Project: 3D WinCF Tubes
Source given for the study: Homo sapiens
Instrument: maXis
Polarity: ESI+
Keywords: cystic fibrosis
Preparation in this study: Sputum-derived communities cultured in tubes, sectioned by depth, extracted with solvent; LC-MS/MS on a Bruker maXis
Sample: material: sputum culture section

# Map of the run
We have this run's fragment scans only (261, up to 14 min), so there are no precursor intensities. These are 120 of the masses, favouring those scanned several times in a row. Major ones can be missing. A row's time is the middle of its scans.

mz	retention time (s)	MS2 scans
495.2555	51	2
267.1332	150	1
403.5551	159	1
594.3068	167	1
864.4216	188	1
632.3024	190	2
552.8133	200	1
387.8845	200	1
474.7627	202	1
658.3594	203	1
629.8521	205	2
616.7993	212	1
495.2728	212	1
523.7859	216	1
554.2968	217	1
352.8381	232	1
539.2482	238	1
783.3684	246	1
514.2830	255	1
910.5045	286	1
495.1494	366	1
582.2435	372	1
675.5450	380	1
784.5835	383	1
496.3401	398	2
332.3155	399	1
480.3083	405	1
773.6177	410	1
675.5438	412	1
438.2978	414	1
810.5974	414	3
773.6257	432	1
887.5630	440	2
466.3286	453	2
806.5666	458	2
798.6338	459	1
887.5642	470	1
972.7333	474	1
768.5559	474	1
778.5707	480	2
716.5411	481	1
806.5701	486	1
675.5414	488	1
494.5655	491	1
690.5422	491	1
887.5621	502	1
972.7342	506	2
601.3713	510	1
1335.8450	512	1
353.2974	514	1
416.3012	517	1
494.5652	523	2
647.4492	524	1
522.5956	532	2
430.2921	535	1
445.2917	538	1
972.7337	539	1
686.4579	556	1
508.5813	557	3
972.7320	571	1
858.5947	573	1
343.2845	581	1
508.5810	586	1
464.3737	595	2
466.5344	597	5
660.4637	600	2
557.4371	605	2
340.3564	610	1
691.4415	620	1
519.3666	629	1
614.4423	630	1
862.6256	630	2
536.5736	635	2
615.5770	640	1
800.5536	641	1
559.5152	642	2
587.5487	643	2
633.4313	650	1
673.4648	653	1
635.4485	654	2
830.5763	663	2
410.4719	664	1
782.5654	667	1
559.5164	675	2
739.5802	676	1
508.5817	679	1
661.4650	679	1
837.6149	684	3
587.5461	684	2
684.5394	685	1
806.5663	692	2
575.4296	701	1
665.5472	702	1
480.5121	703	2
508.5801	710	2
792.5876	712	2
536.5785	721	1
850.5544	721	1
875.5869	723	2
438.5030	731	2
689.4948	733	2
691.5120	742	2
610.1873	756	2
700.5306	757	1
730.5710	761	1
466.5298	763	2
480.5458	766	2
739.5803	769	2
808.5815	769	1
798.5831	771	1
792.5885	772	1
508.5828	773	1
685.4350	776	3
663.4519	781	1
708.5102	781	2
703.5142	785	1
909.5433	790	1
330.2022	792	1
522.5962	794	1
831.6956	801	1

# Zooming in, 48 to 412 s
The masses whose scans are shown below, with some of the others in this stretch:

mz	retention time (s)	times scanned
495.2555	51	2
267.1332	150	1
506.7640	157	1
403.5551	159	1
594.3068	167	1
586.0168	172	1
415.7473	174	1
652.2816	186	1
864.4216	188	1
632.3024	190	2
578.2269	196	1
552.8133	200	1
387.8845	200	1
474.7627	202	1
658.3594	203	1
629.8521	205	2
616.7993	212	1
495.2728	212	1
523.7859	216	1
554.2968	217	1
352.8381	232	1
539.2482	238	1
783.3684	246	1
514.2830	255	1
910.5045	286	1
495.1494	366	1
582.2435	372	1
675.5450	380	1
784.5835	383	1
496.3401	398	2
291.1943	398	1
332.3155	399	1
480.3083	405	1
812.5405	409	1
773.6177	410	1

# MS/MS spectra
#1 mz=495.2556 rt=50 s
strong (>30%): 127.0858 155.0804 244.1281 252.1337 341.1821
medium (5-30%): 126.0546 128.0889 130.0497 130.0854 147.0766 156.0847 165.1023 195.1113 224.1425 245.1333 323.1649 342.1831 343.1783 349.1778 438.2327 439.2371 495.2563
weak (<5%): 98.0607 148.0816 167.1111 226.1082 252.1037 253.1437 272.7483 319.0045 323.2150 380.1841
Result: Ion C22H35N6O7+, likely [M+H]+ of C22H34N6O7; structure open. Class: Polypeptides.
Possible structures for C22H34N6O7 [M+H]+ (probability):
NCC(=O)N1CCCC1C(=O)N1CCCC1C(=O)N1CCCC1C(=O)NC(CCC(N)=O)C(=O)O (in silico), p=23%
not listed, p=77%
Fragment ions:
495.2563 precursor
438.2327 C20H32N5O6+ (C2H3NO lost)
349.1778 C19H21N6O+
323.2150 C14H31N2O6+
252.1337 C12H18N3O3+
244.1281 C10H18N3O4+
224.1425 C16H18N+
195.1113 C10H15N2O2+
165.1023 C9H13N2O+
155.0804 C7H11N2O2+
147.0766 C5H11N2O3+
130.0854 C6H12NO2+
130.0497 C5H8NO3+
127.0858 C6H11N2O+
126.0546 C6H8NO2+
98.0607 C5H8NO+

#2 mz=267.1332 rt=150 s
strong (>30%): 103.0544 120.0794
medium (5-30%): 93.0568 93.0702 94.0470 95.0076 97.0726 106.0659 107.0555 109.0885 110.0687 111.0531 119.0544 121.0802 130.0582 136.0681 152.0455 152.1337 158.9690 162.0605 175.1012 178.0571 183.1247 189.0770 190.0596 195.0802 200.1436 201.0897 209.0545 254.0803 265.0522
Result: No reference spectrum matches. Formula candidates: C13H19N2O4+ 0.12. Fragments with one fitting formula: 106.0659 C7H8N+, 103.0544 C8H7+, 93.0702 C7H9+.

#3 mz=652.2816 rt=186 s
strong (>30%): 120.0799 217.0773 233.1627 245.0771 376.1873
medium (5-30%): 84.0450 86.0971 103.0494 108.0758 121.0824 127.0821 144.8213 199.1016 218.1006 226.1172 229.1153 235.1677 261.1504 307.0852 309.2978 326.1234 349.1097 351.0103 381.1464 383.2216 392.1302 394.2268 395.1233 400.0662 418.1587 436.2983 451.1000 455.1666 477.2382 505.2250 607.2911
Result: Ion formula probably C29H42N5O12+.
Possible structures for C29H41N5O12 [M+H]+ (probability):
CCC(C)C(NC(=O)C(N)Cc1ccccc1)C(=O)NC(CC(=O)O)C(=O)NC(CCC(=O)O)C(=O)NC(CCC(=O)O)C(=O)O (in silico), p=11%
not listed, p=89%
Fragment ions:
451.1000 C19H19N2O11+
383.2216 C24H31O4+
245.0771 C9H13N2O6+
226.1172 C10H16N3O3+
218.1006 C9H16NO5+
199.1016 C4H15N4O5+
120.0799 C8H10N+
103.0494 C3H7N2O2+
86.0971 C5H12N+
84.0450 C4H6NO+

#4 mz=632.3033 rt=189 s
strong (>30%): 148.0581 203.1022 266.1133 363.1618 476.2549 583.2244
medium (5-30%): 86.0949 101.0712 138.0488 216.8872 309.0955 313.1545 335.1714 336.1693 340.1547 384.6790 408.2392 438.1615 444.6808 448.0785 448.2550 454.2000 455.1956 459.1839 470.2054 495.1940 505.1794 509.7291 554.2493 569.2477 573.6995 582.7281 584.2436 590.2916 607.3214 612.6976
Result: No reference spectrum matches. No confident formula. Losses from the precursor: C2H2O to 590.2916. Fragments with one fitting formula: 101.0712 C4H9N2O+, 86.0949 C5H12N+. Often a marker: 86.0949 (leucine or isoleucine immonium); isomers are possible.

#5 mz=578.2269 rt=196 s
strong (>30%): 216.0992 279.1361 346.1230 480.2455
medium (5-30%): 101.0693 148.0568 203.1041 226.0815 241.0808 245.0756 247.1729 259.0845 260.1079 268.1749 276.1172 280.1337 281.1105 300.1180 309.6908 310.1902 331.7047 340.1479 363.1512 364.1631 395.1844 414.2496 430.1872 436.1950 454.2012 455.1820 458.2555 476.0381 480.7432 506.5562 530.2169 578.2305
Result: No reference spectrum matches. No confident formula. Losses from the precursor: H3PO4 to 480.2455. Fragments with one fitting formula: 101.0693 C4H9N2O+.

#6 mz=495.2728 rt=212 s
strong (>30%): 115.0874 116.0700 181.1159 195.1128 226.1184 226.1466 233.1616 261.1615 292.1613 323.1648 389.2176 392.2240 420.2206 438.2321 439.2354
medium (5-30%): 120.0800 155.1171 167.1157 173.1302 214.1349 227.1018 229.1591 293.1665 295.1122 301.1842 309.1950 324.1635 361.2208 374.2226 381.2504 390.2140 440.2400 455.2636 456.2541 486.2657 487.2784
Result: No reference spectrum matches. No confident formula. Fragments with one fitting formula: 116.0700 C5H10NO2+, 115.0874 C5H11N2O+.

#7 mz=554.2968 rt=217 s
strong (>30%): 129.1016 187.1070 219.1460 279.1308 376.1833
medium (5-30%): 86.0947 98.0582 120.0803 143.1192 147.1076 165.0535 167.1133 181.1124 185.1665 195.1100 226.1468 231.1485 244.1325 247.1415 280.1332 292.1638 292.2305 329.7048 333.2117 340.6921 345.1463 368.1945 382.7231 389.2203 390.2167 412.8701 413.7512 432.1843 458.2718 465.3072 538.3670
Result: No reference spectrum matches. No confident formula. Fragments with one fitting formula: 120.0803 C8H10N+, 86.0947 C5H12N+. Often a marker: 120.0803 (phenylalanine immonium); isomers are possible.

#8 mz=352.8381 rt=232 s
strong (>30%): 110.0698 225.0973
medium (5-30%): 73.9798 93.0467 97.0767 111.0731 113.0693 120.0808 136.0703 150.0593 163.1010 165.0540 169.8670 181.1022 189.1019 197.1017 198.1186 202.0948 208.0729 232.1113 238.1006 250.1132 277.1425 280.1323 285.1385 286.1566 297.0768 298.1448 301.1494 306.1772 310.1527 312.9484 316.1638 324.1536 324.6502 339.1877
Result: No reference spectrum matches. No confident formula. Fragments with one fitting formula: 120.0808 C8H10N+, 97.0767 C5H9N2+. Often a marker: 120.0808 (phenylalanine immonium); isomers are possible.

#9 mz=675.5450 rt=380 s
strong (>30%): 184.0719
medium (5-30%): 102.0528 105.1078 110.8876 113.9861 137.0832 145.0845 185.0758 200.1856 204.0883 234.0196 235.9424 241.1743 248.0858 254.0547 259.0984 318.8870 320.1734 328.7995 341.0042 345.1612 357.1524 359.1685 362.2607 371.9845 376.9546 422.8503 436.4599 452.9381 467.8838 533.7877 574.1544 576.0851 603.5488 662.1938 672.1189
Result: sphingomyelin; SM 32:1;O2; C37H75N2O6P; [M+H]+.
Fragment ions:
145.0845 C7H13O3+

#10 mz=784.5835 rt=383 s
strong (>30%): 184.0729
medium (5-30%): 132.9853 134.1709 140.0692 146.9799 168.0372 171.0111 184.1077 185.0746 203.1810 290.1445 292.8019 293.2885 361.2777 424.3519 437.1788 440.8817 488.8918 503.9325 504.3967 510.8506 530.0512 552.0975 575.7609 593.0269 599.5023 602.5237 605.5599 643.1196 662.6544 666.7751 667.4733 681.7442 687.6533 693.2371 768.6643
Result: Probably PC 36:3, C44H82NO8P, as [M+H]+. Some main peaks are unassigned, so the spectrum may be mixed.

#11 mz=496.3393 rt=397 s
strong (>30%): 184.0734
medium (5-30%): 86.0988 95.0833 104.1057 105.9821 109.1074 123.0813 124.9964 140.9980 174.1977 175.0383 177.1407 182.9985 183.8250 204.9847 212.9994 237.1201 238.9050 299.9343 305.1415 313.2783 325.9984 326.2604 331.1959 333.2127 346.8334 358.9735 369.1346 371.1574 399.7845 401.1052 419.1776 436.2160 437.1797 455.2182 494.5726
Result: lysophosphatidylcholine; LPC 16:0; C24H50NO7P; [M+H]+.
Fragment ions:
175.0383 C10H7O3+
123.0813 C8H11O+
104.1057 C5H14NO+

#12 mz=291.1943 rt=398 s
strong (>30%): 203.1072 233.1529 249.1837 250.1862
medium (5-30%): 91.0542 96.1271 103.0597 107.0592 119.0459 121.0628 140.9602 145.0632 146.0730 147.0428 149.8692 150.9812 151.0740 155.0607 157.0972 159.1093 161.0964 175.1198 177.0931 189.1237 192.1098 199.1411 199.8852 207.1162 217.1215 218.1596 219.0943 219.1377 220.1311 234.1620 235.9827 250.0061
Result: Ion formula probably C18H27O3+.
Fragment ions:
249.1837 C16H25O2+ (C2H2O lost)
233.1529 C15H21O2+ (C3H6O lost)
219.1377 C14H19O2+ (C4H8O lost)
217.1215 C14H17O2+ (C4H10O lost)
207.1162 C16H15+
203.1072 C13H15O2+ (C5H12O lost)
161.0964 C11H13O+
151.0740 C9H11O2+
147.0428 C9H7O2+
145.0632 C10H9O+
91.0542 C7H7+

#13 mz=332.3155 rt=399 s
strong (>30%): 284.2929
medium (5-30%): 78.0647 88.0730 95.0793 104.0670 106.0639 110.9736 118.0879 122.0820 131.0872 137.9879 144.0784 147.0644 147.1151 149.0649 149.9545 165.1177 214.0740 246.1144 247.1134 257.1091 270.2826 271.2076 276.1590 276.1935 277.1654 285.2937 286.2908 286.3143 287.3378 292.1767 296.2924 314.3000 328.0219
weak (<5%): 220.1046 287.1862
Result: Ion formula probably C19H42NO3+.
Fragment ions:
296.2924 C19H38NO+ (2 H2O lost)
284.2929 C18H38NO+ (CH4O2 lost)
147.1151 C11H15+
122.0820 C4H12NO3+

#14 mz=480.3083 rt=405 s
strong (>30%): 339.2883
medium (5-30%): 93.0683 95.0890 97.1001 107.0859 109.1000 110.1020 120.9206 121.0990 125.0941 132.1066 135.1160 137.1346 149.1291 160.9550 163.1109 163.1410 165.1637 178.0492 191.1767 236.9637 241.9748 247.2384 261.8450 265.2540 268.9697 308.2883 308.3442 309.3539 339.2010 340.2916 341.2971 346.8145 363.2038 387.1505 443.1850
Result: [M+H]+ of LPE 18:1, C23H46NO7P (rule-based lipid annotation).
Fragment ions:
339.2883 C21H39O3+
265.2540 C18H33O+
178.0492 C9H8NO3+
165.1637 C12H21+
163.1109 C11H15O+
135.1160 C10H15+
109.1000 C8H13+
107.0859 C8H11+
97.1001 C7H13+
93.0683 C7H9+

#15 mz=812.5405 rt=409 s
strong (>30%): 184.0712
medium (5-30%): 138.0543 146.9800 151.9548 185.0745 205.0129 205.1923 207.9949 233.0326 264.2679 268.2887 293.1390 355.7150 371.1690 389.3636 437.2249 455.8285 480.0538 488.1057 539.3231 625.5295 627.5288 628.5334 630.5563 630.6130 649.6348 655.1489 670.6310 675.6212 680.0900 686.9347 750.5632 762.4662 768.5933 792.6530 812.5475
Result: Tentatively the lipid PS 38:4 (C44H78NO10P, [M+H]+).
Fragment ions:
812.5475 precursor
625.5295 C38H74O4P+
293.1390 C16H21O5+
264.2679 C18H34N+
138.0543 C7H8NO2+

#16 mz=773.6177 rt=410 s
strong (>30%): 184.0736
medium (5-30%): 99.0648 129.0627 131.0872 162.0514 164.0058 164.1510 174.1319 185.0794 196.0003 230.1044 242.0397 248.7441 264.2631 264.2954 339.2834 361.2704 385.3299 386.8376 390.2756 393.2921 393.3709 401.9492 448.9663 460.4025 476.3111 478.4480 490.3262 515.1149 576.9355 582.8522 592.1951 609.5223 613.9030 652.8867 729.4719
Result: Tentatively the lipid PC O-36:2 (C44H86NO7P, [M+H]+). The selected precursor is its M+1 isotope peak.

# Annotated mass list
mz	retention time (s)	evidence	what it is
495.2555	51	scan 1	probably C22H34N6O7 [M+H]+
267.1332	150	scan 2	no label
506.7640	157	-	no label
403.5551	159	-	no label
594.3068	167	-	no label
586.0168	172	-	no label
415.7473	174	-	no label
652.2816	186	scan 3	tentatively C29H42N5O12+
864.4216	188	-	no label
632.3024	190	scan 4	no label
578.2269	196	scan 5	no label
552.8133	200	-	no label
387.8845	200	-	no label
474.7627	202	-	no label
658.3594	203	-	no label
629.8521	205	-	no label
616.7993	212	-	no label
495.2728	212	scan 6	no label
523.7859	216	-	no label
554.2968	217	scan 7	no label
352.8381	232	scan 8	no label
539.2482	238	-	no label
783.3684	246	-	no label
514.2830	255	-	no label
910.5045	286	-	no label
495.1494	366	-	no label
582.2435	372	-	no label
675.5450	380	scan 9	SM 32:1;O2, C37H75N2O6P [M+H]+
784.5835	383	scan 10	likely PC 36:3, C44H82NO8P [M+H]+ (the spectrum may be mixed)
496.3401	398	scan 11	LPC 16:0, C24H50NO7P [M+H]+
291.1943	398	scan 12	tentatively C18H27O3+
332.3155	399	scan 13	tentatively C19H42NO3+
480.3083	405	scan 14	LPE 18:1, C23H46NO7P [M+H]+
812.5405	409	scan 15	tentatively PS 38:4, C44H78NO10P [M+H]+
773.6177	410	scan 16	perhaps an isotope peak of C44H87NO7P+